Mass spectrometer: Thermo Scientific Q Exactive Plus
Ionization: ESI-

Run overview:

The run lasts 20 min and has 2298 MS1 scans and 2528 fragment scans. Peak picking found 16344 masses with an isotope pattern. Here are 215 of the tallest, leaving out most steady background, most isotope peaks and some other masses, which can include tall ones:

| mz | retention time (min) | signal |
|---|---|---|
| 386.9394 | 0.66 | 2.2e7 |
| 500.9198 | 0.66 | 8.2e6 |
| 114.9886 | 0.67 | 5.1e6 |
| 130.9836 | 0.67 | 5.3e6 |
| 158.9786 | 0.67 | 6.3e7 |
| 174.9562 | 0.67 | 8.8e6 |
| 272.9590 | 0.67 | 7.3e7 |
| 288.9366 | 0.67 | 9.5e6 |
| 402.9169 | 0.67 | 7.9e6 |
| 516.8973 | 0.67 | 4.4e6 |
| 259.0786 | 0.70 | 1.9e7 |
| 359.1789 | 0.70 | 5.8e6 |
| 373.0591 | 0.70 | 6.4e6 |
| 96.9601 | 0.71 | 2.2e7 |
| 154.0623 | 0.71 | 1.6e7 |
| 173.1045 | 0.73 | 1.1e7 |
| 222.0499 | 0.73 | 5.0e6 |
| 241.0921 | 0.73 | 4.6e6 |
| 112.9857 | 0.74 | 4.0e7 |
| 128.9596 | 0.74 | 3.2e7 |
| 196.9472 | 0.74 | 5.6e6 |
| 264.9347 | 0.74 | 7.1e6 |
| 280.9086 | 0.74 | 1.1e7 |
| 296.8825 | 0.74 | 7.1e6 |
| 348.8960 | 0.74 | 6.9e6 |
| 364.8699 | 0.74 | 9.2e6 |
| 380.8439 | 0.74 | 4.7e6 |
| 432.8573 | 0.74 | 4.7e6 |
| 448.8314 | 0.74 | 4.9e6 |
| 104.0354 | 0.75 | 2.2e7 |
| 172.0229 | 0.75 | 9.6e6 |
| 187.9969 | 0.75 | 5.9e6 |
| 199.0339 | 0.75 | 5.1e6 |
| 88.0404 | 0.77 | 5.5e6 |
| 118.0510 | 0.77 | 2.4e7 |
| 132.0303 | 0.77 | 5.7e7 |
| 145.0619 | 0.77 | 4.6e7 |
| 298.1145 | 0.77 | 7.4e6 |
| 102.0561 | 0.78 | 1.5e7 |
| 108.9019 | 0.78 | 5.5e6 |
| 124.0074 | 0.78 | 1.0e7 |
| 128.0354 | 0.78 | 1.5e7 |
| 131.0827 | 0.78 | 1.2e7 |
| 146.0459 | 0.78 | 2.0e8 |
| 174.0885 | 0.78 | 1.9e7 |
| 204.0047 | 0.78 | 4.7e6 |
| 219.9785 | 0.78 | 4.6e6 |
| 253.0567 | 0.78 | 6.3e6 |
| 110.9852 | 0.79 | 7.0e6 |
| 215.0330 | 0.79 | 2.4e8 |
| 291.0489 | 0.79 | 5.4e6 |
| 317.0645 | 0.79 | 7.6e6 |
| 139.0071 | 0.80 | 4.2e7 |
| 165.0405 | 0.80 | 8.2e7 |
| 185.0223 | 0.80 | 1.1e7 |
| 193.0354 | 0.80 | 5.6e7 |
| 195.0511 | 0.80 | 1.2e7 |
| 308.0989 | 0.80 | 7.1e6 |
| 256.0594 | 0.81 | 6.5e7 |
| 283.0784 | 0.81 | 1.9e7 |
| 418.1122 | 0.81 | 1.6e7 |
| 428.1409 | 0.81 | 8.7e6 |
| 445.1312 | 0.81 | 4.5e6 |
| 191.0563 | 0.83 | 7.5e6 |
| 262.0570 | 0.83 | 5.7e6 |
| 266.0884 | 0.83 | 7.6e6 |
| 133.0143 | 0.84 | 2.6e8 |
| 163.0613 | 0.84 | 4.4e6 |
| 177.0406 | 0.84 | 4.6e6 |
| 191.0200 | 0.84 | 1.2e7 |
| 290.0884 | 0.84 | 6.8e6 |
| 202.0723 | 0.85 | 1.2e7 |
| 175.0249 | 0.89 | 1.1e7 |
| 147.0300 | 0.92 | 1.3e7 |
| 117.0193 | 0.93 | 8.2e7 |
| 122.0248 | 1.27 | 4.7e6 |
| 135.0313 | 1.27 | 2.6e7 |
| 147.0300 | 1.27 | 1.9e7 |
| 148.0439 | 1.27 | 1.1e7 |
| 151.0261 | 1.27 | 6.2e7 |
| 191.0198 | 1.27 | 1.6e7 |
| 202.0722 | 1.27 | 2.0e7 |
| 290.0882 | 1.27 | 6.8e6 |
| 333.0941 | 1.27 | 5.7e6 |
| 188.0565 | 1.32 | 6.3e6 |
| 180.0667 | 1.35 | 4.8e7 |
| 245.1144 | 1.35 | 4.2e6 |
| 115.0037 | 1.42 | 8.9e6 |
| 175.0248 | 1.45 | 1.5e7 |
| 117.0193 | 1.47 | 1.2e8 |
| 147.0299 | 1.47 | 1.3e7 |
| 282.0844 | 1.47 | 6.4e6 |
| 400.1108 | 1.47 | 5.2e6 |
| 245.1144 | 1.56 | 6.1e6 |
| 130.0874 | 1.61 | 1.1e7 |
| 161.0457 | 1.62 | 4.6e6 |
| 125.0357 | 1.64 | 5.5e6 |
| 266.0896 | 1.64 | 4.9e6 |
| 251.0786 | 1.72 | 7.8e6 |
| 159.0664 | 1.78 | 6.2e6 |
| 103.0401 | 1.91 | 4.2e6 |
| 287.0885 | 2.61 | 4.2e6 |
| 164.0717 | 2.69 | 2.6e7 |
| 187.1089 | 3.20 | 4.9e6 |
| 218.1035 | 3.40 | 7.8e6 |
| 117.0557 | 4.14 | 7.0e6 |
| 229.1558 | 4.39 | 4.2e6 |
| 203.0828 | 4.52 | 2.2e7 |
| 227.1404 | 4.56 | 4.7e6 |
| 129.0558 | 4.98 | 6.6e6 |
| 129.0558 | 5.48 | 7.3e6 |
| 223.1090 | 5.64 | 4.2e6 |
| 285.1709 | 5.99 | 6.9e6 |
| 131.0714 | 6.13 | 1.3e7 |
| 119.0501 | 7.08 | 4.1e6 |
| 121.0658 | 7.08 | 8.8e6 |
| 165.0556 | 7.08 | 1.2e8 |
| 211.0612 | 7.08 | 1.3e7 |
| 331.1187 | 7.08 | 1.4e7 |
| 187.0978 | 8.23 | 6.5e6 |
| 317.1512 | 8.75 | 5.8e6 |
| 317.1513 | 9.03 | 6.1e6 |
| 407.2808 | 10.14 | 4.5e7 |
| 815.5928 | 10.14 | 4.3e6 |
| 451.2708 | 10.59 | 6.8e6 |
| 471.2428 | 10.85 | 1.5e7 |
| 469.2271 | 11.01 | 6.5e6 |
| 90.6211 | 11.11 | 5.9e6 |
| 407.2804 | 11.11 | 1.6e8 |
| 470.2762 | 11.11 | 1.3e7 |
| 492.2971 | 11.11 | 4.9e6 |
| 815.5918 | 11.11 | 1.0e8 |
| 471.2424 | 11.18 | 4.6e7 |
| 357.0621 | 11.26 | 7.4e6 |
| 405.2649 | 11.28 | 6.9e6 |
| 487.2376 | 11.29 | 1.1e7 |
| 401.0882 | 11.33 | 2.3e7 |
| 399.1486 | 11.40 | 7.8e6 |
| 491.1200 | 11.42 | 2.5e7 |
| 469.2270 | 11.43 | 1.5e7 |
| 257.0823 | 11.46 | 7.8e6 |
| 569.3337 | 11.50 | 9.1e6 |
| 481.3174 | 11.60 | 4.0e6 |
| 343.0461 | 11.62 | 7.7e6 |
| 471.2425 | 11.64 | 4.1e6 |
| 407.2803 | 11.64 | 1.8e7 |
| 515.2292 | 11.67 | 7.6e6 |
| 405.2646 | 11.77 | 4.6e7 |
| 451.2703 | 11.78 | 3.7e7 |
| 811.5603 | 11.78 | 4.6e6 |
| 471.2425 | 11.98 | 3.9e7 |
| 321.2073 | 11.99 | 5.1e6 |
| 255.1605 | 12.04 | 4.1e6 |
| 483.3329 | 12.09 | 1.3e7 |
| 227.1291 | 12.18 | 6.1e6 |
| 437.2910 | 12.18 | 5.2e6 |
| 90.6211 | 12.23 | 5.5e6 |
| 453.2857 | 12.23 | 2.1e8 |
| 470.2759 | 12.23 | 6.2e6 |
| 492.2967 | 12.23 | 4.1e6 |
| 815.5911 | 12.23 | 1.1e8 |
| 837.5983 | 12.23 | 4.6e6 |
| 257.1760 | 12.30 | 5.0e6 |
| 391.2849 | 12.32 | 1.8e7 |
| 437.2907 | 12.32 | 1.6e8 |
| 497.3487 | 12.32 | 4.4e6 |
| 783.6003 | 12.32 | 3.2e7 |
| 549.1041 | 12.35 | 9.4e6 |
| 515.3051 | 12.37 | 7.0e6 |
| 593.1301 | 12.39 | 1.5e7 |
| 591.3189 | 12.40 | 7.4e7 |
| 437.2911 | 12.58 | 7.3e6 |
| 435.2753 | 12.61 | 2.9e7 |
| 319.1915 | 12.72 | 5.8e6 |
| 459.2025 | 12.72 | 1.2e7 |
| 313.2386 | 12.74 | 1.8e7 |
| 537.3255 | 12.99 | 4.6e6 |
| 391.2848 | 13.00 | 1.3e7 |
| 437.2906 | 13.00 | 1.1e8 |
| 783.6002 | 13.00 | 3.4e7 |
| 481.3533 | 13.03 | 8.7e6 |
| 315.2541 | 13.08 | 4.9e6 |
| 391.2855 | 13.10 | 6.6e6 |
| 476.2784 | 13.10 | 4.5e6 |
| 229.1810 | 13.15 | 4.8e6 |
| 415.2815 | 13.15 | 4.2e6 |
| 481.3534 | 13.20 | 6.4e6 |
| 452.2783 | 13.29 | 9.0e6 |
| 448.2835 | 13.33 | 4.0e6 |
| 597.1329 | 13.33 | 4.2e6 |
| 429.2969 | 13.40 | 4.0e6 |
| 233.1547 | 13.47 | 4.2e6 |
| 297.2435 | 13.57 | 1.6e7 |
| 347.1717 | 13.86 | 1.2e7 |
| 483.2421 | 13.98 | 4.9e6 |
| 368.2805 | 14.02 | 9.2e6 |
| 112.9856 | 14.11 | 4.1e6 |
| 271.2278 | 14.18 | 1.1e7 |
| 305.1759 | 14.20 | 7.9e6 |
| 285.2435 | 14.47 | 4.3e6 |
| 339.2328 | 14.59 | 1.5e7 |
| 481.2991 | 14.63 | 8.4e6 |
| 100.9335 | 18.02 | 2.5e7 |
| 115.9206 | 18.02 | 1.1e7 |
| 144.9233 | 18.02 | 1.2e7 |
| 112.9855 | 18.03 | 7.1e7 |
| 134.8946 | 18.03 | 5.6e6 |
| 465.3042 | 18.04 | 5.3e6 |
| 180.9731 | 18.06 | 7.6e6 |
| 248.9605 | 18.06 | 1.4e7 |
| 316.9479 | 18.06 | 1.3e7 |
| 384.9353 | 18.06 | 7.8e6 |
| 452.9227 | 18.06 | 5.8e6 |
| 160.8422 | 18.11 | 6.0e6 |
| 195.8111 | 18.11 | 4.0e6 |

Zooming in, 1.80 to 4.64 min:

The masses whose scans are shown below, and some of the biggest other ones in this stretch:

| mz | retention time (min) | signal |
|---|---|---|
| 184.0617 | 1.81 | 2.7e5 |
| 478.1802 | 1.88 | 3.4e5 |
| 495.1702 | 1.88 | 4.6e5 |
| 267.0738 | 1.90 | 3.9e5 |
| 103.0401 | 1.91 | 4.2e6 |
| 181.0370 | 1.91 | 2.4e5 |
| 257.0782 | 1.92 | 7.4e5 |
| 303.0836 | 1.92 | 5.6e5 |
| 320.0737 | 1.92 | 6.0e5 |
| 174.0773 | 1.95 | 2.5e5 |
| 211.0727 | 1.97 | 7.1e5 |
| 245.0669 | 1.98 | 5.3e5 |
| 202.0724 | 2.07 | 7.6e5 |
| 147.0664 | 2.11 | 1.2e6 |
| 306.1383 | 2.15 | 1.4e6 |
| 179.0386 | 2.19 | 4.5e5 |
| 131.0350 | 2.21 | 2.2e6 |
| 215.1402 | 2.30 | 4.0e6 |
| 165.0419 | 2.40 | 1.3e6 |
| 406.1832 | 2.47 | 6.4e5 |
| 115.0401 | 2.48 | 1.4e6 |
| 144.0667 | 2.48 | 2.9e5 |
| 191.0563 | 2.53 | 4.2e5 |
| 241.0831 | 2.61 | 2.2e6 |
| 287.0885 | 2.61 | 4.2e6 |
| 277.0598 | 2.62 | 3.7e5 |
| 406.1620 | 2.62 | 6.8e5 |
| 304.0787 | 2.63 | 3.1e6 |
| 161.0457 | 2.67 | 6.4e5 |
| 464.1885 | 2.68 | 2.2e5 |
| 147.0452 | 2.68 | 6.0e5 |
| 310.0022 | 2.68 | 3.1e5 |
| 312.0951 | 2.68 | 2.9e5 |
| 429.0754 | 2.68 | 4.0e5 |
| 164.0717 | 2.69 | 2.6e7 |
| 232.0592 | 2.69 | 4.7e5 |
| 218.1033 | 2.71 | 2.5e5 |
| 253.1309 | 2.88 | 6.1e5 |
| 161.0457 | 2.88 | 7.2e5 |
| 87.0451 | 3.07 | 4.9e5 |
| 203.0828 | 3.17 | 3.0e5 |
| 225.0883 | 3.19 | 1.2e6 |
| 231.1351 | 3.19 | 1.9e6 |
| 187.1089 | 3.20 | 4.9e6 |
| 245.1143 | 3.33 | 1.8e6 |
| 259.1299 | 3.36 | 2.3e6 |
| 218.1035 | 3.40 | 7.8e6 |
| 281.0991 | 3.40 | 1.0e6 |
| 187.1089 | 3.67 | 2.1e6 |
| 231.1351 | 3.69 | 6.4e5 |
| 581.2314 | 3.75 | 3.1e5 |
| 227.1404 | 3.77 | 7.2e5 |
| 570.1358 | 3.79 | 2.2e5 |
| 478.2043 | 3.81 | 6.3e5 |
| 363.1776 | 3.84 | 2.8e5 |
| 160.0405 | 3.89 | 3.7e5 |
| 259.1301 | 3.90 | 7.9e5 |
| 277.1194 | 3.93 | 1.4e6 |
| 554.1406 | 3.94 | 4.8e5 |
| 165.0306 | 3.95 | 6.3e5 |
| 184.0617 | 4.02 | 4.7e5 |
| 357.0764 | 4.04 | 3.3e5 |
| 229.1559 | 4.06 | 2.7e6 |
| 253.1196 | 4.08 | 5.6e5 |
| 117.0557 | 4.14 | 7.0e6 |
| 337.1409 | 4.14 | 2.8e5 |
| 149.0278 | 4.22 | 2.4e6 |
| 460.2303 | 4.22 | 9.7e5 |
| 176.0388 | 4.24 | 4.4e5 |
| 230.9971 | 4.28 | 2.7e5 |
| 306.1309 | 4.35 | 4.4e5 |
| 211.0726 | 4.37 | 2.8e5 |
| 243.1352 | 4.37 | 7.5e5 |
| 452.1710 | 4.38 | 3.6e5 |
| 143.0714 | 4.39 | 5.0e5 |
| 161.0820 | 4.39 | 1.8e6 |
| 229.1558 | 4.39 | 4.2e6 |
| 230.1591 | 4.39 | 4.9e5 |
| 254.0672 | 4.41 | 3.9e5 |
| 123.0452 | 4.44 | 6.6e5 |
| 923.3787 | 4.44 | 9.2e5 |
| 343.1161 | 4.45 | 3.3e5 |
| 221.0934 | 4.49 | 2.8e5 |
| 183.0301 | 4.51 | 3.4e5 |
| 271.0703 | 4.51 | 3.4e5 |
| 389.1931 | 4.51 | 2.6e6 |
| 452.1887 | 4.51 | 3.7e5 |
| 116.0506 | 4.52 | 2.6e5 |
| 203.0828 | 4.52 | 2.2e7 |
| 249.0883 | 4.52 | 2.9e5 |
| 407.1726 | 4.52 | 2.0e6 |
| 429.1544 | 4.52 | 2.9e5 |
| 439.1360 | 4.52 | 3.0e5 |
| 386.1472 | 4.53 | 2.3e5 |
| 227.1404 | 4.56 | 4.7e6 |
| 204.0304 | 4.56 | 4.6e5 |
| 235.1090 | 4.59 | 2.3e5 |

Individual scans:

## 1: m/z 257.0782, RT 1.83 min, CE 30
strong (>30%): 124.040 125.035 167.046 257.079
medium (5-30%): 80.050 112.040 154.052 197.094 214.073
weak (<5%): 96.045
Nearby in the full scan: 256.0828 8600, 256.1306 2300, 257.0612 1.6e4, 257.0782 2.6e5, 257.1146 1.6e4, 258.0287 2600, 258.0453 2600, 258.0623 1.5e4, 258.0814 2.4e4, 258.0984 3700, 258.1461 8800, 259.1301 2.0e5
[M-H]-, C10H14N2O6, Cc1cn(C2OC(CO)C(O)C2O)c(=O)nc1O, 5-Methyluridine [level 2].
Peak formulas, by exact mass: 80.050 = C5H6N- loss of C5H7NO6 | 96.045 = C5H6NO- loss of C5H7NO5 | 124.040 = C6H6NO2- loss of C4H7NO4 | 125.035 = C5H5N2O2- loss of C5H8O4 | 154.052 = C7H8NO3- loss of C3H5NO3 | 167.046 = C7H7N2O3- loss of C3H6O3 | 214.073 = C9H12NO5- loss of HNCO | 257.079 = C10H13N2O6- (precursor)

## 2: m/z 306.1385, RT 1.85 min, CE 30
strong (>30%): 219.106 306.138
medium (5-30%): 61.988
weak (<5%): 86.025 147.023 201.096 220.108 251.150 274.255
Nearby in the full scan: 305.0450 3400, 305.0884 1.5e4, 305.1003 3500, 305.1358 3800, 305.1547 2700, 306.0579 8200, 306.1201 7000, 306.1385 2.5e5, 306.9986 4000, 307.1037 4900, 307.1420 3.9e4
Tentative composition C13H24NO5S-.
Peak formulas, by exact mass: 86.025 = C3H4NO2- | 219.106 = C10H19O3S- loss of C3H5NO2 | 306.138 = C13H24NO5S- (precursor)

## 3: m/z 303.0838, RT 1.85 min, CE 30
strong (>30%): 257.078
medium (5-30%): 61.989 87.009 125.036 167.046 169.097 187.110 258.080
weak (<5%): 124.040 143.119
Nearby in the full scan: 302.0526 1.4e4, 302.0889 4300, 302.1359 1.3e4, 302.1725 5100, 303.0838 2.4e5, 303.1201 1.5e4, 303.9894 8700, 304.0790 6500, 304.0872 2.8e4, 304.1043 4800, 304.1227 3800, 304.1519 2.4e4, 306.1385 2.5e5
Elutes with scan 1, and together they fit one molecule, C10H14N2O6, as [M-H]- there and [M+HCOO]- here. So this ion is probably C11H15N2O8-.
Peak formulas, by exact mass: 87.009 = C3H3O3- | 124.040 = C6H6NO2- loss of C5H9NO6 | 125.036 = C5H5N2O2- loss of C6H10O6 | 167.046 = C7H7N2O3- loss of C4H8O5 | 169.097 = C8H13N2O2- loss of C3H2O6 | 257.078 = C10H13N2O6- loss of CH2O2

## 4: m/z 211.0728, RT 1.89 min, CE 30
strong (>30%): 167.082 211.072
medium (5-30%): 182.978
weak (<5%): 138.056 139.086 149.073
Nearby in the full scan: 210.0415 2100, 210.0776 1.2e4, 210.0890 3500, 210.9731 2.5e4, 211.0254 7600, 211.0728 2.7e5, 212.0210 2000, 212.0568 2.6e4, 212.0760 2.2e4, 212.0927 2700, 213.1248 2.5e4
Ion C9H11N2O4-, likely [M-H]- of C9H12N2O4; structure open.
Peak formulas, by exact mass: 138.056 = C7H8NO2- loss of C2H3NO2 | 149.073 = C8H9N2O- loss of CH2O3 | 167.082 = C8H11N2O2- loss of CO2 | 211.072 = C9H11N2O4- (precursor)

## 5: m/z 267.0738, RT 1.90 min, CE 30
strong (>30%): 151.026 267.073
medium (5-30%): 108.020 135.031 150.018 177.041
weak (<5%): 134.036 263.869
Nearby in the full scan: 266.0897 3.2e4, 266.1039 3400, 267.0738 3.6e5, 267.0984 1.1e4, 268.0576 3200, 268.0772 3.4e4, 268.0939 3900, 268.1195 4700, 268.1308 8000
Ion C10H11N4O5-, likely [M-H]- of C10H12N4O5; structure open. Class: Purine nucleosides.
Possible structures for C10H12N4O5 [M-H]- (probability): O=c1[nH]c(=O)c2ncn(C3CC(O)C(CO)O3)c2[nH]1: 14% | xanthosine, O=c1nc(O)c2c(ncn2C2CC(O)C(CO)O2)[nH]1: 11% | O=c1[nH]c2ncn(C3CC(O)C(CO)O3)c(=O)c2[nH]1: 4% | none of these: 71%
Peak formulas, by exact mass: 108.020 = C4H2N3O- loss of C6H9NO4 | 135.031 = C5H3N4O- loss of C5H8O4 | 151.026 = C5H3N4O2- loss of C5H8O3 | 177.041 = C7H5N4O2- loss of C3H6O3 | 267.073 = C10H11N4O5- (precursor)

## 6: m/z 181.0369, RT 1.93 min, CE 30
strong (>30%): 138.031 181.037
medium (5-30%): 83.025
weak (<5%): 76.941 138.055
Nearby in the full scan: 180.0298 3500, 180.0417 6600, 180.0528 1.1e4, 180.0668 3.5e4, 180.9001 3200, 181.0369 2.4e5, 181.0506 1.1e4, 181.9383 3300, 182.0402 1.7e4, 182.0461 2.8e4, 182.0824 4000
The ion is C6H5N4O3-. Class: Imidazopyrimidines.
Peak formulas, by exact mass: 83.025 = C3H3N2O- loss of C3H2N2O2 | 138.031 = C5H4N3O2- loss of HNCO | 181.037 = C6H5N4O3- (precursor)

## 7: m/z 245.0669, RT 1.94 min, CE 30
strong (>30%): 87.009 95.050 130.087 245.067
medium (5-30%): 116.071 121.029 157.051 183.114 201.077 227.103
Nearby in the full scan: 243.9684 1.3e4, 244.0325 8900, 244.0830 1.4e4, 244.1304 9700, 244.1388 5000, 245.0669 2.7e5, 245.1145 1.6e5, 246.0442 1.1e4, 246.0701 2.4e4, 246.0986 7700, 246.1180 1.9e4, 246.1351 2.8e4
The ion is C10H13O7-.
Peak formulas, by exact mass: 87.009 = C3H3O3- loss of C7H10O4 | 95.050 = C6H7O- loss of C4H6O6 | 121.029 = C7H5O2- loss of C3H8O5 | 157.051 = C7H9O4- loss of C3H4O3 | 201.077 = C9H13O5- loss of CO2 | 245.067 = C10H13O7- (precursor)

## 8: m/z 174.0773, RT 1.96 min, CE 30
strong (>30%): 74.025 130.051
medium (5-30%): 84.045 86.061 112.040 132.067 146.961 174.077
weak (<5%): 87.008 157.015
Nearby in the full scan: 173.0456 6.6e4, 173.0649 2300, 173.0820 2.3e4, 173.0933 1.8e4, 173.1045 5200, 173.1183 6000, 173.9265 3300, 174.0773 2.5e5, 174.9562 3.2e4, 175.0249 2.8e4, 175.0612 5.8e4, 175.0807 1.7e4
Ion C7H12NO4-, likely [M-H]- of C7H13NO4; structure open. Class: Carboxylic acids and derivatives.
Possible structures for C7H13NO4 [M-H]- (probability): 3-hydroxy-2-(propanoylamino)butanoic acid, CCC(=O)NC(C(=O)O)C(C)O (in silico): 12% | 2-[(3-hydroxy-2-methylbutanoyl)amino]acetic acid, CC(O)C(C)C(=O)NCC(=O)O (in silico): 5% | none of these: 83%
Peak formulas, by exact mass: 74.025 = C2H4NO2- loss of C5H8O2 | 84.045 = C4H6NO- loss of C3H6O3 | 86.061 = C4H8NO- loss of C3H4O3 | 87.008 = C3H3O3- loss of C4H9NO | 112.040 = C5H6NO2- loss of C2H6O2 | 130.051 = C5H8NO3- loss of C2H4O | 132.067 = C5H10NO3- loss of C2H2O | 174.077 = C7H12NO4- (precursor)

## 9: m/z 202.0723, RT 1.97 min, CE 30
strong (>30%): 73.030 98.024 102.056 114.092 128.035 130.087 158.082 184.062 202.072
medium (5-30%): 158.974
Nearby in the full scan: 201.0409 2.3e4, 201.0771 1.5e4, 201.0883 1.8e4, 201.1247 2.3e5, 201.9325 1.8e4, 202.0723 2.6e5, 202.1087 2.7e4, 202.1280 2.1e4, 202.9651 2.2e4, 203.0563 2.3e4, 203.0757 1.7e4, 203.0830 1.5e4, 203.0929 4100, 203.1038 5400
The ion is C8H12NO5-.
Peak formulas, by exact mass: 73.030 = C3H5O2- loss of C5H7NO3 | 98.024 = C4H4NO2- loss of C4H8O3 | 102.056 = C4H8NO2- loss of C4H4O3 | 114.092 = C6H12NO- loss of C2O4 | 128.035 = C5H6NO3- loss of C3H6O2 | 130.087 = C6H12NO2- loss of C2O3 | 158.082 = C7H12NO3- loss of CO2 | 184.062 = C8H10NO4- loss of H2O | 202.072 = C8H12NO5- (precursor)

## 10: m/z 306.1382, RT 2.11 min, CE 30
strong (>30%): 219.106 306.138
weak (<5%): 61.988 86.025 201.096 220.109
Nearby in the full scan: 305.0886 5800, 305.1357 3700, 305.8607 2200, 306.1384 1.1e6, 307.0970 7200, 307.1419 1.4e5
Tentative composition C13H24NO5S-.
Peak formulas, by exact mass: 219.106 = C10H19O3S- loss of C3H5NO2 | 306.138 = C13H24NO5S- (precursor)

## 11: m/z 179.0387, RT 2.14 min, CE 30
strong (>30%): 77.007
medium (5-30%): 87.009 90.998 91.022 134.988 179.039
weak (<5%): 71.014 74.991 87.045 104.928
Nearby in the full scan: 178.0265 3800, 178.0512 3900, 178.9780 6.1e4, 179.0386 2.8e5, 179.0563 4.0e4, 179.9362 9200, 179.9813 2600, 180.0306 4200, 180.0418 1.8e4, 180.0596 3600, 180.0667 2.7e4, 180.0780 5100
Ion C6H11O4S-, likely [M-H]- of C6H12O4S; structure open.
Possible structures for C6H12O4S [M-H]- (probability): 2-hydroxy-3-(2-hydroxyethylsulfanyl)-2-methylpropanoic acid, CC(O)(CSCCO)C(=O)O: 14% | 2-hydroxy-4-(2-hydroxyethylsulfanyl)butanoic acid, O=C(O)C(O)CCSCCO: 12% | O=C(O)C(O)CSCCCO (in silico): 5% | none of these: 69%
Peak formulas, by exact mass: 71.014 = C3H3O2- loss of C3H8O2S | 77.007 = C2H5OS- loss of C4H6O3 | 87.009 = C3H3O3- loss of C3H8OS | 87.045 = C4H7O2- loss of C2H4O2S | 91.022 = C3H7OS- loss of C3H4O3 | 179.039 = C6H11O4S- (precursor)

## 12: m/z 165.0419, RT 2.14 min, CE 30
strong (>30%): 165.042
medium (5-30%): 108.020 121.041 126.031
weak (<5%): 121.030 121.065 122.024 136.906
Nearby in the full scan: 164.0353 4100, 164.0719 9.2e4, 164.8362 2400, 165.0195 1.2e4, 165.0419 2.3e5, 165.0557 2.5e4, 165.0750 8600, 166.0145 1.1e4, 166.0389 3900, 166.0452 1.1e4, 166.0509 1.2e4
The ion is C6H5N4O2-. Class: Imidazopyrimidines.
Peak formulas, by exact mass: 108.020 = C4H2N3O- loss of C2H3NO | 126.031 = C4H4N3O2- loss of C2HN | 165.042 = C6H5N4O2- (precursor)

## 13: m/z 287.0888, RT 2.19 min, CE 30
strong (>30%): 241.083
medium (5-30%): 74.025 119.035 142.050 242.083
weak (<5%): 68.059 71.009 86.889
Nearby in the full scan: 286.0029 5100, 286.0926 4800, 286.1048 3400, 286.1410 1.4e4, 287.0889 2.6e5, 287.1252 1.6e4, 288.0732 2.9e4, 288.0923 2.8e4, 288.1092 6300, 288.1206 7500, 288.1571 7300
The ion is C11H15N2O7-. Class: Pyrimidine nucleosides.
Peak formulas, by exact mass: 74.025 = C2H4NO2- | 119.035 = C4H7O4- loss of C7H8N2O3 | 142.050 = C6H8NO3- loss of C5H7NO4 | 241.083 = C10H13N2O5- loss of CH2O2

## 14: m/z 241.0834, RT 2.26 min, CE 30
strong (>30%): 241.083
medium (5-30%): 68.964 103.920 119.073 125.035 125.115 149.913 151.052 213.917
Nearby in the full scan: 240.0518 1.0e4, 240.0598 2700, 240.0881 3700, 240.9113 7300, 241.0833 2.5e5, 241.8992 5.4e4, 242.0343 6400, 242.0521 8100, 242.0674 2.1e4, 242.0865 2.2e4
Elutes with scan 13, and the two masses fit one molecule, C10H14N2O5, as [M+HCOO]- there and [M-H]- here. Tentatively Thymidine, Cc1cn(C2CC(O)C(CO)O2)c(=O)[nH]c1=O (C10H14N2O5, [M-H]-).

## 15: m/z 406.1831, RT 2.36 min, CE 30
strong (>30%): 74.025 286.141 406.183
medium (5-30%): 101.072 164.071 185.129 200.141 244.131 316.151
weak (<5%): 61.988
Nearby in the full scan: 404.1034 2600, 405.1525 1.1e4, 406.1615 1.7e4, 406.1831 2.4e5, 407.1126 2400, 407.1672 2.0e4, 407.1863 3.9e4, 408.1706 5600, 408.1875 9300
Ion C16H28N3O9-, likely [M-H]- of C16H29N3O9; structure open.
Peak formulas, by exact mass: 74.025 = C2H4NO2- | 101.072 = C4H9N2O- | 164.071 = C9H10NO2- | 185.129 = C9H17N2O2- | 200.141 = C9H18N3O2- | 244.131 = C10H18N3O4- loss of C6H10O5 | 286.141 = C12H20N3O5- loss of C4H8O4 | 316.151 = C13H22N3O6- loss of C3H6O3 | 406.183 = C16H28N3O9- (precursor)

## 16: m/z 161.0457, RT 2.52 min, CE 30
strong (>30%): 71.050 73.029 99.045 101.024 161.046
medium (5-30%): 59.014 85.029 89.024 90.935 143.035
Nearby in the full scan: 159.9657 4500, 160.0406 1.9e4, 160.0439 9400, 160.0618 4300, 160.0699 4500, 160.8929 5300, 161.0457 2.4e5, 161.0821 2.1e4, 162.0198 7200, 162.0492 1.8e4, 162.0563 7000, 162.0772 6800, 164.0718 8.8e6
The ion is C6H9O5-.
Peak formulas, by exact mass: 59.014 = C2H3O2- loss of C4H6O3 | 71.050 = C4H7O- loss of C2H2O4 | 73.029 = C3H5O2- loss of C3H4O3 | 85.029 = C4H5O2- loss of C2H4O3 | 89.024 = C3H5O3- loss of C3H4O2 | 99.045 = C5H7O2- loss of CH2O3 | 101.024 = C4H5O3- loss of C2H4O2 | 143.035 = C6H7O4- loss of H2O | 161.046 = C6H9O5- (precursor)

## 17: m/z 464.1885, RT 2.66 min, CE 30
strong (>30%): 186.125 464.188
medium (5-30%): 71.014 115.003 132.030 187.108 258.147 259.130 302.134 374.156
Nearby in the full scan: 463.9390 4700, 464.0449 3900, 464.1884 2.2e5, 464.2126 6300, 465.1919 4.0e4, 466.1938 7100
Mass differences fit C6H10O5 to 302.134.

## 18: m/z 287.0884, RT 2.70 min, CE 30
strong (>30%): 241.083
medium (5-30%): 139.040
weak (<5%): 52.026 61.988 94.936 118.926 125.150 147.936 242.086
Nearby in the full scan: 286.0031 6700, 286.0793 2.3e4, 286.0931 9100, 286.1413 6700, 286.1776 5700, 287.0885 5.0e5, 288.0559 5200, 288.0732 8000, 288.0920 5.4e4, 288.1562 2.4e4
This mass peaks at the same time as that of scan 14, and the two masses fit one molecule, C10H14N2O5, as [M-H]- there and [M+HCOO]- here. So this ion is probably C11H15N2O7-.
Peak formulas, by exact mass: 139.040 = C7H7O3- loss of C4H8N2O4 | 241.083 = C10H13N2O5- loss of CH2O2

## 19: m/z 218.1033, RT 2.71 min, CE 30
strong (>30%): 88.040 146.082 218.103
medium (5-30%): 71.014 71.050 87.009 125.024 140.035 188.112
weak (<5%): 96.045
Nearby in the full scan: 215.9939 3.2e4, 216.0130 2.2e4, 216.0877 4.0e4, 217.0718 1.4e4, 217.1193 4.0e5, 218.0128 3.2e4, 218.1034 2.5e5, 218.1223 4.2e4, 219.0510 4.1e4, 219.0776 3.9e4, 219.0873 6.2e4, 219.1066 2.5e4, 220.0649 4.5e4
Level 2: pantothenic acid | C9H17NO5 | [M-H]- | C(=O)(NCCC(=O)O)C(O)C(C)(C)CO Stereochemistry is not determined.
Peak formulas, by exact mass: 71.014 = C3H3O2- loss of C6H13NO3 | 71.050 = C4H7O- loss of C5H9NO4 | 88.040 = C3H6NO2- loss of C6H10O3 | 146.082 = C6H12NO3- loss of C3H4O2 | 218.103 = C9H16NO5- (precursor)

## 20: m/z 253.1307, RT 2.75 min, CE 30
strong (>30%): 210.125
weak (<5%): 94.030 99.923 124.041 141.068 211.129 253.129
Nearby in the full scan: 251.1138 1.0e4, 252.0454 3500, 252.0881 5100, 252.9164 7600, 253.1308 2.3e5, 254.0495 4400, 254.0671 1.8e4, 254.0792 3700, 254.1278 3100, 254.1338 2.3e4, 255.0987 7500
Ion C11H17N4O3-, likely [M-H]- of C11H18N4O3; structure open.
Possible structures for C11H18N4O3 [M-H]- (probability): NC(=O)CN1CCC(NC(=O)C2CCCN2)C1=O: 7% | NC(=O)NCCCC1NC(=O)C2CCCN2C1=O (in silico): 3% | none of these: 90%
Peak formulas, by exact mass: 210.125 = C10H16N3O2- loss of HNCO | 253.129 = C11H17N4O3- (precursor)

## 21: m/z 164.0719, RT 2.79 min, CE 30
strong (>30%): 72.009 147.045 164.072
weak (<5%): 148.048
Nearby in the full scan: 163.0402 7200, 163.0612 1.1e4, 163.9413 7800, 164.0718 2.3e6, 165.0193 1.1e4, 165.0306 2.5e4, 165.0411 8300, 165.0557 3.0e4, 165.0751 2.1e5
Phenylalanine, NC(Cc1ccccc1)C(=O)O or a close isomer (C9H11NO2, [M-H]-). Class: Carboxylic acids and derivatives.
Possible structures for C9H11NO2 [M-H]- (probability): Phenylalanine, NC(Cc1ccccc1)C(=O)O: 48% | none of these: 52%
Peak formulas, by exact mass: 72.009 = C2H2NO2- loss of C7H8 | 147.045 = C9H7O2- loss of NH3 | 164.072 = C9H10NO2- (precursor)

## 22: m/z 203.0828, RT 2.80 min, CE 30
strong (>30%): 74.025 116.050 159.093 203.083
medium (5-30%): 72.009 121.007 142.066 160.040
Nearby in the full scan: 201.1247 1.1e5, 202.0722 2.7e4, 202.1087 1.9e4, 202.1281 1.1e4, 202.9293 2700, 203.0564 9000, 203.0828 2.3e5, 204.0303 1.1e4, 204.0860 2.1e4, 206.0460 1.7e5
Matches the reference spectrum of Tryptophan. Formula C11H12N2O2, ion [M-H]-, structure c1ccc2[nH]cc(CC(N)C(=O)O)c2c1. No standard was run, so an isomer is possible. Class: Organoheterocyclic compounds > Indoles and derivatives.
Peak formulas, by exact mass: 72.009 = C2H2NO2- loss of C9H9N | 74.025 = C2H4NO2- glycinate | 116.050 = C8H6N- loss of C3H5NO2 | 142.066 = C10H8N- loss of CH3NO2 | 159.093 = C10H11N2- loss of CO2 | 203.083 = C11H11N2O2- (precursor)

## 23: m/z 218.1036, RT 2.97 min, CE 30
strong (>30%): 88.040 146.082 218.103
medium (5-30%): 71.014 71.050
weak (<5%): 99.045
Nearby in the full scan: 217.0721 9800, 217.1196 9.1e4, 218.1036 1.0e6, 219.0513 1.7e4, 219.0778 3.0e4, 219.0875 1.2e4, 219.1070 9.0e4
[M-H]-, C9H17NO5, CC(C)(CO)C(O)C(=O)NCCC(=O)O, pantothenic acid [level 2] Stereochemistry is not determined. Class: Organic oxygen compounds / Organooxygen compounds.
Peak formulas, by exact mass: 71.014 = C3H3O2- loss of C6H13NO3 | 71.050 = C4H7O- loss of C5H9NO4 | 88.040 = C3H6NO2- loss of C6H10O3 | 99.045 = C5H7O2- loss of C4H9NO3 | 146.082 = C6H12NO3- loss of C3H4O2 | 218.103 = C9H16NO5- (precursor)

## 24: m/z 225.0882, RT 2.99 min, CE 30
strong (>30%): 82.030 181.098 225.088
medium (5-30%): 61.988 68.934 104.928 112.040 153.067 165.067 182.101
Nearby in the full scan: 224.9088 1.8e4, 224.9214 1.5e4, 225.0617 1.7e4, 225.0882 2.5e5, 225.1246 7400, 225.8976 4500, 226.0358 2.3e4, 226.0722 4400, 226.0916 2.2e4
The ion is C10H13N2O4-. Class: Carboxylic acids and derivatives.
Peak formulas, by exact mass: 82.030 = C4H4NO- loss of C6H9NO3 | 112.040 = C5H6NO2- loss of C5H7NO2 | 153.067 = C7H9N2O2- loss of C3H4O2 | 165.067 = C8H9N2O2- loss of C2H4O2 | 181.098 = C9H13N2O2- loss of CO2 | 225.088 = C10H13N2O4- (precursor)

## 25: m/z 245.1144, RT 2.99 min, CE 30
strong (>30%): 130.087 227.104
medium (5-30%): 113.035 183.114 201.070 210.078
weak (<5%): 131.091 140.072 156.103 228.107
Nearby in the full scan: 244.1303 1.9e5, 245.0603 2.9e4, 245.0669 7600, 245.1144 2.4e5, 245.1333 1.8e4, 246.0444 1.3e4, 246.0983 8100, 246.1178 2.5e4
Ion C10H17N2O5-, likely [M-H]- of C10H18N2O5; structure open. Class: Carboxylic acids and derivatives.
Possible structures for C10H18N2O5 [M-H]- (probability): aspartylleucine, CC(C)CC(NC(=O)C(N)CC(=O)O)C(=O)O: 16% | Asp-Ile, CCC(C)C(NC(=O)C(N)CC(=O)O)C(=O)O: 14% | none of these: 70%
Peak formulas, by exact mass: 113.035 = C4H5N2O2- loss of C6H12O3 | 130.087 = C6H12NO2- loss of C4H5NO3 | 140.072 = C7H10NO2- loss of C3H7NO3 | 156.103 = C8H14NO2- loss of C2H3NO3 | 183.114 = C9H15N2O2- loss of CH2O3 | 210.078 = C10H12NO4- loss of H2O + NH3 | 227.104 = C10H15N2O4- loss of H2O

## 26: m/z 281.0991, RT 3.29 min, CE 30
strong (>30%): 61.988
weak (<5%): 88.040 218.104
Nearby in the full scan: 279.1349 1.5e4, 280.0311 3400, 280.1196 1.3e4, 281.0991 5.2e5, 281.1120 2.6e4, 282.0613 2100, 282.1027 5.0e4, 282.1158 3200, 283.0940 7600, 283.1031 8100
This mass peaks at the same time as that of scan 23, and the two masses fit one molecule, C9H17NO5, as [M-H]- there and [M+NO3]- here. The ion is then C9H17N2O8-.

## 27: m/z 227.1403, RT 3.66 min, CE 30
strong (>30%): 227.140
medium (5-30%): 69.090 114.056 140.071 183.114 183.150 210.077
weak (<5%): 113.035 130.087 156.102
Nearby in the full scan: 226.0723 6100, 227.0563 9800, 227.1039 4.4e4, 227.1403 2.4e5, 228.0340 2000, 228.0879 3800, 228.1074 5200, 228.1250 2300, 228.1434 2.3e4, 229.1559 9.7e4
The ion is C11H19N2O3-.
Peak formulas, by exact mass: 113.035 = C4H5N2O2- loss of C7H14O | 114.056 = C5H8NO2- loss of C6H11NO | 130.087 = C6H12NO2- loss of C5H7NO | 140.071 = C7H10NO2- loss of C4H9NO | 156.102 = C8H14NO2- loss of C3H5NO | 183.114 = C9H15N2O2- loss of C2H4O | 183.150 = C10H19N2O- loss of CO2 | 227.140 = C11H19N2O3- (precursor)

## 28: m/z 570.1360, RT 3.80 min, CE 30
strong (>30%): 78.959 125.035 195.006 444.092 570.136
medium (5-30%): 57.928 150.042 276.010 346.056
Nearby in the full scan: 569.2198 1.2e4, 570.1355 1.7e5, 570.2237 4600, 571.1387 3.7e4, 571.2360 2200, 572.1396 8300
[M-H]- of C20H26N7O11P; a weak lead is Cc1cn(C2CC(OP(=O)(O)OCC3OC(n4cnc5c(=O)[nH]c(N)nc54)CC3O)C(CO)O2)c(=O)[nH]c1=O or something close to it. Class: Pyrimidine nucleotides.
Possible structures for C20H26N7O11P [M-H]- (probability): Cc1cn(C2CC(OP(=O)(O)OCC3OC(n4cnc5c(=O)[nH]c(N)nc54)CC3O)C(CO)O2)c(=O)[nH]c1=O: 18% | Cc1cn(C2CC(O)C(COP(=O)(O)OC3CC(n4cnc5c(=O)[nH]c(N)nc54)OC3CO)O2)c(=O)[nH]c1=O: 5% | none of these: 77%
Peak formulas, by exact mass: 78.959 = O3P- | 125.035 = C5H5N2O2- | 150.042 = C5H4N5O- | 195.006 = C5H8O6P- | 444.092 = C15H19N5O9P- loss of C5H6N2O2 | 570.136 = C20H25N7O11P- (precursor)

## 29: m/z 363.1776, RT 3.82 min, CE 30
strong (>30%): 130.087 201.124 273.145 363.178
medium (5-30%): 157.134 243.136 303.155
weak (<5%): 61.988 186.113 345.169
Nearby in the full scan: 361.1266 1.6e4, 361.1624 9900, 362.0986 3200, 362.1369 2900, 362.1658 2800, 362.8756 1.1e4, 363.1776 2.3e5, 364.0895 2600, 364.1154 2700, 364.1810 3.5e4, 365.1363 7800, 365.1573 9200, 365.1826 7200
Ion C15H27N2O8-, likely [M-H]- of C15H28N2O8; structure open.
Peak formulas, by exact mass: 130.087 = C6H12NO2- | 157.134 = C8H17N2O- | 201.124 = C9H17N2O3- loss of C6H10O5 | 243.136 = C11H19N2O4- loss of C4H8O4 | 273.145 = C12H21N2O5- loss of C3H6O3 | 303.155 = C13H23N2O6- loss of C2H4O2 | 363.178 = C15H27N2O8- (precursor)

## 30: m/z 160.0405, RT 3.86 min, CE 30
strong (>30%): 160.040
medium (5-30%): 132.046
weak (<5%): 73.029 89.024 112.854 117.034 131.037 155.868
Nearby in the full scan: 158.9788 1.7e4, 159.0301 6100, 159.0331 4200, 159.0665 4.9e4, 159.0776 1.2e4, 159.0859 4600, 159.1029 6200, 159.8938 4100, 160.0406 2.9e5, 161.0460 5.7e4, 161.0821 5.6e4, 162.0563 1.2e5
The ion is C9H6NO2-.
Peak formulas, by exact mass: 117.034 = C8H5O- loss of HNCO | 131.037 = C8H5NO-• | 132.046 = C8H6NO- loss of CO | 160.040 = C9H6NO2- (precursor)

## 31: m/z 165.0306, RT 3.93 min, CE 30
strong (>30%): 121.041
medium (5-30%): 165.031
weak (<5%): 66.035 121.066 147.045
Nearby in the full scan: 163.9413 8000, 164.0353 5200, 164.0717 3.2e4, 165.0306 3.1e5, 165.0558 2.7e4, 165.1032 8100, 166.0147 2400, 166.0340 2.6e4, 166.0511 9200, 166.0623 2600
Ion C7H5N2O3-, likely [M-H]- of C7H6N2O3; structure open.
Peak formulas, by exact mass: 121.041 = C6H5N2O- loss of CO2 | 165.031 = C7H5N2O3- (precursor)

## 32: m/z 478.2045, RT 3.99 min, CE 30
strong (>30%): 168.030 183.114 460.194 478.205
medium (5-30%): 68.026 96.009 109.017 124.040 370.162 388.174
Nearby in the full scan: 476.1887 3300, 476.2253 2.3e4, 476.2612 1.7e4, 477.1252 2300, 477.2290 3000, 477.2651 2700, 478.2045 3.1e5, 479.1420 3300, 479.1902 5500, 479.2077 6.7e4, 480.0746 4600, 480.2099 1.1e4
Ion C19H32N3O11-, likely [M-H]- of C19H33N3O11; structure open. Class: Carboxylic acids and derivatives.
Peak formulas, by exact mass: 96.009 = C4H2NO2- | 109.017 = C5H3NO2-• | 124.040 = C6H6NO2- | 168.030 = C7H6NO4- | 183.114 = C9H15N2O2- | 370.162 = C16H24N3O7- loss of C3H8O4 | 388.174 = C18H28O9-• | 460.194 = C19H30N3O10- loss of H2O | 478.205 = C19H32N3O11- (precursor)

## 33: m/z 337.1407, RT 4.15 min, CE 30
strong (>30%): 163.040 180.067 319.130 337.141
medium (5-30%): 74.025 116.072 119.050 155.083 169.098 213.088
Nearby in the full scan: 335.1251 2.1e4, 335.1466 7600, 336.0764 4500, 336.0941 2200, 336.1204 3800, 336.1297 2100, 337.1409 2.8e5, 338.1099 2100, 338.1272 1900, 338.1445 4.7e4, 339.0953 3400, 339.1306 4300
Ion C16H21N2O6-, likely [M-H]- of C16H22N2O6; structure open. Class: Carboxylic acids and derivatives.
Peak formulas, by exact mass: 74.025 = C2H4NO2- | 116.072 = C5H10NO2- | 119.050 = C8H7O- | 155.083 = C7H11N2O2- loss of C9H10O4 | 163.040 = C9H7O3- loss of C7H14N2O3 | 169.098 = C8H13N2O2- loss of C8H8O4 | 180.067 = C9H10NO3- loss of C7H11NO3 | 213.088 = C9H13N2O4- loss of C7H8O2 | 319.130 = C16H19N2O5- loss of H2O | 337.141 = C16H21N2O6- (precursor)

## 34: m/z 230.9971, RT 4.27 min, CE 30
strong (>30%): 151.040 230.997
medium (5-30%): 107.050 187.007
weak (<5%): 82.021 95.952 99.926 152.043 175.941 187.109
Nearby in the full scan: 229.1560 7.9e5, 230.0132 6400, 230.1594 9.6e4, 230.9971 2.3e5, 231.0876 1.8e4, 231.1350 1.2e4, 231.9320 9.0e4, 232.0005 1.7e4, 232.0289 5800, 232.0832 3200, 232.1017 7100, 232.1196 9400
Ion C8H7O6S-, likely [M-H]- of C8H8O6S; structure open.
Possible structures for C8H8O6S [M-H]- (probability): 2-[4-(sulfooxy)phenyl]acetic acid, O=C(O)Cc1ccc(OS(=O)(=O)O)cc1: 30% | 3-Hydroxyphenylaceitic acid sulfate, O=C(O)Cc1cccc(OS(=O)(=O)O)c1: 4% | none of these: 66%
Peak formulas, by exact mass: 107.050 = C7H7O- loss of CO5S | 151.040 = C8H7O3- loss of SO3 | 187.007 = C7H7O4S- loss of CO2 | 230.997 = C8H7O6S- (precursor)

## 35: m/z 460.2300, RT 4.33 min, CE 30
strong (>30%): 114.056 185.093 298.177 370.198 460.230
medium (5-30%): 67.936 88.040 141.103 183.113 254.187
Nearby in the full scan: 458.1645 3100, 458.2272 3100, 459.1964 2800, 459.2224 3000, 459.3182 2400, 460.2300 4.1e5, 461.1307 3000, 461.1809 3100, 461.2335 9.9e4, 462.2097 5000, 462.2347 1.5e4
Ion C20H34N3O9-, likely [M-H]- of C20H35N3O9; structure open. Class: Carboxylic acids and derivatives.
Possible structures for C20H35N3O9 [M-H]- (probability): CC(C)CC(NCC(=O)C(O)C(O)C(O)CO)C(=O)NC(C)C(=O)N1CCCC1C(=O)O (in silico): 4% | CCC(C)C(NCC(=O)C(O)C(O)C(O)CO)C(=O)NC(C)C(=O)N1CCCC1C(=O)O (in silico): 4% | CCC(C)C(NC(=O)C(C)NCC(=O)C(O)C(O)C(O)CO)C(=O)N1CCCC1C(=O)O (in silico): 4% | CC(C)CC(NC(=O)C(C)NCC(=O)C(O)C(O)C(O)CO)C(=O)N1CCCC1C(=O)O (in silico): 3% | none of these: 85%
Peak formulas, by exact mass: 88.040 = C3H6NO2- | 114.056 = C5H8NO2- | 141.103 = C7H13N2O- | 183.113 = C9H15N2O2- | 185.093 = C8H13N2O3- | 254.187 = C13H24N3O2- | 298.177 = C14H24N3O4- loss of C6H10O5 | 370.198 = C17H28N3O6- loss of C3H6O3 | 460.230 = C20H34N3O9- (precursor)

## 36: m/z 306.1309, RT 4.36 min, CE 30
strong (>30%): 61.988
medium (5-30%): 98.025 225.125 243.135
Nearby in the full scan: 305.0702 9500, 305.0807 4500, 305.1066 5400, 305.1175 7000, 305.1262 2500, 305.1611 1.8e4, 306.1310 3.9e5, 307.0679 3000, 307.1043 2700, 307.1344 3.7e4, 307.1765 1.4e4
The ion is C11H20N3O7-.
Peak formulas, by exact mass: 98.025 = C4H4NO2-

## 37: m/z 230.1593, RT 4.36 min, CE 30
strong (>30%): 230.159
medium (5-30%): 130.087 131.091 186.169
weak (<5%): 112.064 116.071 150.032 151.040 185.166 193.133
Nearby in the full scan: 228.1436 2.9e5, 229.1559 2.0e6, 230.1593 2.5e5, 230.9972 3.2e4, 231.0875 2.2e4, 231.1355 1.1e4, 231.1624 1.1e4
The ion is C11H21N2O3-. What was isolated is the M+1 isotope of that ion.

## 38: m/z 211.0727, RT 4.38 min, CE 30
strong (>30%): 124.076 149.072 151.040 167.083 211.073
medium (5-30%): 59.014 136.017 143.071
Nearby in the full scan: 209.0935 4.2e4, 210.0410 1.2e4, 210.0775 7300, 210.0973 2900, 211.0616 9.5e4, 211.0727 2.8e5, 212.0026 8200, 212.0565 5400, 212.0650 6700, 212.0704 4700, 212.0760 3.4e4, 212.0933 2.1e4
Ion C9H11N2O4-, likely [M-H]- of C9H12N2O4; structure open.
Possible structures for C9H12N2O4 [M-H]- (probability): 2-(2,4-dioxo-1,3-diazaspiro[4.4]nonan-3-yl)acetic acid, O=C(O)CN1C(=O)NC2(CCCC2)C1=O: 12% | none of these: 88%
Peak formulas, by exact mass: 59.014 = C2H3O2- loss of C7H8N2O2 | 124.076 = C7H10NO- loss of C2HNO3 | 143.071 = C7H11O3- loss of C2N2O | 149.072 = C8H9N2O- loss of CH2O3 | 151.040 = C8H7O3- loss of CH4N2O | 167.083 = C8H11N2O2- loss of CO2 | 211.073 = C9H11N2O4- (precursor)

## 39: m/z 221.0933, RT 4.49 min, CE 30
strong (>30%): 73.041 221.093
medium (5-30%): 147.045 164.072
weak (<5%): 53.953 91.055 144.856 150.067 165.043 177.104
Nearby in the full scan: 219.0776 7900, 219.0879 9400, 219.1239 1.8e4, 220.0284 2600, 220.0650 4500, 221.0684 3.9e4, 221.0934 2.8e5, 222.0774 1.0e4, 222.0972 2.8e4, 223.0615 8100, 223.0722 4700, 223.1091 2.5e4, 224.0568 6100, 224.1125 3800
The ion is C11H13N2O3-. Class: Carboxylic acids and derivatives.
Peak formulas, by exact mass: 73.041 = C2H5N2O- loss of C9H8O2 | 91.055 = C7H7- loss of C4H6N2O3 | 147.045 = C9H7O2- loss of C2H6N2O | 164.072 = C9H10NO2- loss of C2H3NO | 177.104 = C10H13N2O- loss of CO2 | 221.093 = C11H13N2O3- (precursor)

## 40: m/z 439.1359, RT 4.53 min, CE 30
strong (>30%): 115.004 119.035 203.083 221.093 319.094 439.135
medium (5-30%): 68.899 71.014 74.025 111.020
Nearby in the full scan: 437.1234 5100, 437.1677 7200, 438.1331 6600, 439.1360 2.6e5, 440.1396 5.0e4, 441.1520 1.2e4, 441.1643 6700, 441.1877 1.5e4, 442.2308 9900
Tentative formulas, best first: C19H23N2O10- 0.86. The first would be C19H24N2O10 as [M-H]-. Assuming C19H23N2O10-: peaks explained: 319.094 C15H15N2O6-, 221.093 C11H13N2O3-, 203.083 C11H11N2O2-, 119.035 C4H7O4-, 115.004 C4H3O4-, 111.020 C4H3N2O2-, 74.025 C2H4NO2-, 71.014 C3H3O2-.

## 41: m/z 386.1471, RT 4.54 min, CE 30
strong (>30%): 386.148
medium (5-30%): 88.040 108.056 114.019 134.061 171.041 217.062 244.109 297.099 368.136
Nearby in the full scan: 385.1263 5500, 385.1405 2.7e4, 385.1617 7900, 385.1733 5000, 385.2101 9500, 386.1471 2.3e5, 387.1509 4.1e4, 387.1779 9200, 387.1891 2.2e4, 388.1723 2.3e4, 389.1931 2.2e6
Tentative composition C18H20N5O5-.
Peak formulas, by exact mass: 88.040 = C3H6NO2- | 108.056 = C5H6N3- | 114.019 = C4H4NO3- | 134.061 = C8H8NO- | 171.041 = C6H7N2O4- | 217.062 = C11H9N2O3- loss of C7H11N3O2 | 244.109 = C13H14N3O2- loss of C5H6N2O3 | 297.099 = C15H13N4O3- loss of C3H7NO2 | 368.136 = C18H18N5O4- loss of H2O | 386.148 = C18H20N5O5- (precursor)

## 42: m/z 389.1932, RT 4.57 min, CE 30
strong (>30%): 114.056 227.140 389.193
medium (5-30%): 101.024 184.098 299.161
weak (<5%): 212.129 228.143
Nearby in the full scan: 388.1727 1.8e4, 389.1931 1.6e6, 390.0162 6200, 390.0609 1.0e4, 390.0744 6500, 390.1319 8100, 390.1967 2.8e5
Ion C17H29N2O8-, likely [M-H]- of C17H30N2O8; structure open. Class: Carboxylic acids and derivatives.
Possible structures for C17H30N2O8 [M-H]- (probability): CC(C)CC(NCC(=O)C(O)C(O)C(O)CO)C(=O)N1CCCC1C(=O)O (in silico): 14% | none of these: 86%
Peak formulas, by exact mass: 101.024 = C4H5O3- | 114.056 = C5H8NO2- | 184.098 = C9H14NO3- | 227.140 = C11H19N2O3- loss of C6H10O5 | 299.161 = C14H23N2O5- loss of C3H6O3 | 389.193 = C17H29N2O8- (precursor)

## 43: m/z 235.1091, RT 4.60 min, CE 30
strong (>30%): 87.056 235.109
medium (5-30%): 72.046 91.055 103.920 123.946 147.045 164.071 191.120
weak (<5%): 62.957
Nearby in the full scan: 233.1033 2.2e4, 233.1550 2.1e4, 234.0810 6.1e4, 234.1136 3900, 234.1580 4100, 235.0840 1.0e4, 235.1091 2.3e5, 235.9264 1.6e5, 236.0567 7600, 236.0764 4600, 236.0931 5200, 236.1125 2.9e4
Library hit: Ala-phe; C12H16N2O3; [M-H]-; CC(N)C(=O)NC(Cc1ccccc1)C(=O)O.
Peak formulas, by exact mass: 87.056 = C3H7N2O- loss of C9H8O2 | 91.055 = C7H7- loss of C5H8N2O3 | 147.045 = C9H7O2- loss of C3H8N2O | 164.071 = C9H10NO2- loss of C3H5NO | 191.120 = C11H15N2O- loss of CO2 | 235.109 = C12H15N2O3- (precursor)

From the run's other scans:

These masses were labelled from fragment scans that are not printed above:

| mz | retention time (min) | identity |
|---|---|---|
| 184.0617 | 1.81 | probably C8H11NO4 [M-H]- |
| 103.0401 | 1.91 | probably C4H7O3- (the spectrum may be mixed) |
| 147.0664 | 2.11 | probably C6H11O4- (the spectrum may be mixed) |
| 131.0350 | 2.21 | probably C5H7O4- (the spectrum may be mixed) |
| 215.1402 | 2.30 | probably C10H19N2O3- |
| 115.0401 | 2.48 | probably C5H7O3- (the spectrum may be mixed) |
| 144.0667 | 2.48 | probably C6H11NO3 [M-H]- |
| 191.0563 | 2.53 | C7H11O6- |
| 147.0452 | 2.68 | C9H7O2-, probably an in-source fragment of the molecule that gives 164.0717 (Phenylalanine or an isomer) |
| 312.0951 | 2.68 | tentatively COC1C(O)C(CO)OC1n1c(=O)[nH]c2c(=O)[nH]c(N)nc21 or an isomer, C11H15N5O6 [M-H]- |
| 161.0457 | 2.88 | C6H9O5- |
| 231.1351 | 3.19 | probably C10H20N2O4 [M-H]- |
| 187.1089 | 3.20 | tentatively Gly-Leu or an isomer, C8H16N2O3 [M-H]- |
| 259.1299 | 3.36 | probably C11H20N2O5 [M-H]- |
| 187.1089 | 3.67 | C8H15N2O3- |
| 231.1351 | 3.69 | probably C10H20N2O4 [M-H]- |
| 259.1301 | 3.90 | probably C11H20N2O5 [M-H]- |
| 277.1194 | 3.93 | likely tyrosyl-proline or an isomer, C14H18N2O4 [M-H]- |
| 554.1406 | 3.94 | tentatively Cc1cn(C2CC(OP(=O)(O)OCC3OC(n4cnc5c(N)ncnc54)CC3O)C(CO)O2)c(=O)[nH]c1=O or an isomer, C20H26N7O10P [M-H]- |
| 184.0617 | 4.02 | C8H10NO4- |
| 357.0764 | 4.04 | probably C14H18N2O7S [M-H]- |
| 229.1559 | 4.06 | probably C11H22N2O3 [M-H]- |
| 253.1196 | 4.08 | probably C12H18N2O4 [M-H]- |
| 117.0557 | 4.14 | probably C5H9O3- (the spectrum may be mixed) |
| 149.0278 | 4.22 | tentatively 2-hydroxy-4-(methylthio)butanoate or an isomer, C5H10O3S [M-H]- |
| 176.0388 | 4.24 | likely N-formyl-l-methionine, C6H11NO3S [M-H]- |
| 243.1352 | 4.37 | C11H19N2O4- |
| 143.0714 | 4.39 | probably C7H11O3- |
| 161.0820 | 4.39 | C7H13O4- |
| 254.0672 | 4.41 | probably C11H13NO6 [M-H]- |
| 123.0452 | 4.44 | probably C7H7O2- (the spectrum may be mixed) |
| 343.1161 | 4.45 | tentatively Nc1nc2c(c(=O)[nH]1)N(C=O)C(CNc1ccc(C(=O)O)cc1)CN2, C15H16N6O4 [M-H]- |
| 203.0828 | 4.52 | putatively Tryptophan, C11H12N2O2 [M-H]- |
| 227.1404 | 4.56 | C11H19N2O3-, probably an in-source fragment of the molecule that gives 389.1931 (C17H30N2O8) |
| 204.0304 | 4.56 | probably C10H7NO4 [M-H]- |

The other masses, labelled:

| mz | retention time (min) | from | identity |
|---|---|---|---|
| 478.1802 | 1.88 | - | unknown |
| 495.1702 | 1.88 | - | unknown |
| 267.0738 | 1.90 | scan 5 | probably C10H12N4O5 [M-H]- |
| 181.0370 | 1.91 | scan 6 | C6H5N4O3- |
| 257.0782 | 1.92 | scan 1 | putatively 5-Methyluridine, C10H14N2O6 [M-H]- |
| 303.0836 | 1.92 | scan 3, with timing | probably [M+HCOO]- of the molecule that gives 257.0782 (putatively 5-Methyluridine) |
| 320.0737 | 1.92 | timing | probably [M+NO3]- of the molecule that gives 257.0782 (putatively 5-Methyluridine) |
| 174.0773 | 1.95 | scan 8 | probably C7H13NO4 [M-H]- |
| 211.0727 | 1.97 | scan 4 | probably C9H12N2O4 [M-H]- |
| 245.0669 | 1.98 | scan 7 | C10H13O7- |
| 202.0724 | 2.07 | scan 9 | C8H12NO5- |
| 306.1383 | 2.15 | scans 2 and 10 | tentatively C13H24NO5S- |
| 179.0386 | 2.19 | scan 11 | probably C6H12O4S [M-H]- |
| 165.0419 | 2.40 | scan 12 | C6H5N4O2- |
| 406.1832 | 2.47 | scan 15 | probably C16H29N3O9 [M-H]- |
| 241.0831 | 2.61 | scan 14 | tentatively Thymidine, C10H14N2O5 [M-H]- |
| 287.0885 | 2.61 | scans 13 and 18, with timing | probably [M+HCOO]- of the molecule that gives 241.0831 (tentatively Thymidine) |
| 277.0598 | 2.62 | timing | probably [M+Cl]- of the molecule that gives 241.0831 (tentatively Thymidine) |
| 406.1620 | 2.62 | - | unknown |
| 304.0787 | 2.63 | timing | probably [M+NO3]- of the molecule that gives 241.0831 (tentatively Thymidine) |
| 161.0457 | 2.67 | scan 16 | C6H9O5- |
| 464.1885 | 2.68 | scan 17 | unknown |
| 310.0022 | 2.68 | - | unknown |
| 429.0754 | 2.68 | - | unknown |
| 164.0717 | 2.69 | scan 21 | Phenylalanine or an isomer, C9H11NO2 [M-H]- |
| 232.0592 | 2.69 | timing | probably [M-H+HCOONa]- of the molecule that gives 164.0717 (Phenylalanine or an isomer) |
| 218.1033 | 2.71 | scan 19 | putatively pantothenic acid, C9H17NO5 [M-H]- |
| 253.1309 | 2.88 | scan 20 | probably C11H18N4O3 [M-H]- |
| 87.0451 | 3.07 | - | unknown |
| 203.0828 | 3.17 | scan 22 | putatively Tryptophan, C11H12N2O2 [M-H]- |
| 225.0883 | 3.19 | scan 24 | C10H13N2O4- |
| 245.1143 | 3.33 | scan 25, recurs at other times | probably C10H18N2O5 [M-H]- (perhaps background, or a peak's tail) |
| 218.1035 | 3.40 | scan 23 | putatively pantothenic acid, C9H17NO5 [M-H]- |
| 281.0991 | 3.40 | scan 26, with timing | probably [M+NO3]- of the molecule that gives 218.1035 (putatively pantothenic acid) |
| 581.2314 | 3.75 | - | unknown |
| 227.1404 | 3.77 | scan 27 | C11H19N2O3- |
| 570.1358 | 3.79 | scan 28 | tentatively Cc1cn(C2CC(OP(=O)(O)OCC3OC(n4cnc5c(=O)[nH]c(N)nc54)CC3O)C(CO)O2)c(=O)[nH]c1=O or an isomer, C20H26N7O11P [M-H]- |
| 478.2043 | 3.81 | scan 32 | probably C19H33N3O11 [M-H]- |
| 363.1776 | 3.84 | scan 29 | probably C15H28N2O8 [M-H]- |
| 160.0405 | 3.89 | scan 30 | C9H6NO2- |
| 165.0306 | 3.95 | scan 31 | probably C7H6N2O3 [M-H]- |
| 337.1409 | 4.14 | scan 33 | probably C16H22N2O6 [M-H]- |
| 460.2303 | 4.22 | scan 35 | probably C20H35N3O9 [M-H]- |
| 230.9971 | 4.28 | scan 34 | probably C8H8O6S [M-H]- |
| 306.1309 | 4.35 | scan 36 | C11H20N3O7- |
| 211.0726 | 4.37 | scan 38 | probably C9H12N2O4 [M-H]- |
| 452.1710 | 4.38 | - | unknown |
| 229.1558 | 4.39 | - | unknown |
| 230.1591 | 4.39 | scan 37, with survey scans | probably an isotope peak of 229.1558 |
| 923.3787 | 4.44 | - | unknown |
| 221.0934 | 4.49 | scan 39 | C11H13N2O3- |
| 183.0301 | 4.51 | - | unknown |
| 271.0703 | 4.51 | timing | probably [M-H+HCOONa]- of the molecule that gives 203.0828 (putatively Tryptophan) |
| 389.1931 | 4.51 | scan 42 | probably C17H30N2O8 [M-H]- |
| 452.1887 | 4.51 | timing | probably [M+NO3]- of the molecule that gives 389.1931 (C17H30N2O8) |
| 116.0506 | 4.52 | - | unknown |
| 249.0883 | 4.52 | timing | probably [M+HCOO]- of the molecule that gives 203.0828 (putatively Tryptophan) |
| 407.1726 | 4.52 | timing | probably [2M-H]- of the molecule that gives 203.0828 (putatively Tryptophan) |
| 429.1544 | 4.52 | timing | probably [2M+Na-2H]- of the molecule that gives 203.0828 (putatively Tryptophan) |
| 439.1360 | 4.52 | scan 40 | unknown |
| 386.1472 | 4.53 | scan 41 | tentatively C18H20N5O5- |
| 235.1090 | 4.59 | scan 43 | putatively Ala-phe, C12H16N2O3 [M-H]- |

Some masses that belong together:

- At 1.92 min, 3 masses probably come from one molecule, putatively 5-Methyluridine (C10H14N2O6): 257.0782 [M-H]-, 303.0836 [M+HCOO]- and 320.0737 [M+NO3]-.
- At 2.61 min, 4 masses probably come from one molecule, tentatively Thymidine (C10H14N2O5): 241.0831 [M-H]-, 287.0885 [M+HCOO]-, 277.0598 [M+Cl]- and 304.0787 [M+NO3]-.
- At 2.69 min, 3 masses probably come from one molecule, Phenylalanine or an isomer (C9H11NO2): 164.0717 [M-H]-, 232.0592 [M-H+HCOONa]- and 147.0452 fragment.
- At 3.40 min, 2 masses probably come from one molecule, putatively pantothenic acid (C9H17NO5): 218.1035 [M-H]- and 281.0991 [M+NO3]-.
- At 4.51 min, 3 masses probably come from one molecule, C17H30N2O8: 389.1931 [M-H]-, 452.1887 [M+NO3]- and 227.1404 fragment.
- At 4.52 min, 5 masses probably come from one molecule, putatively Tryptophan (C11H12N2O2): 203.0828 [M-H]-, 249.0883 [M+HCOO]-, 271.0703 [M-H+HCOONa]-, 407.1726 [2M-H]- and 429.1544 [2M+Na-2H]-.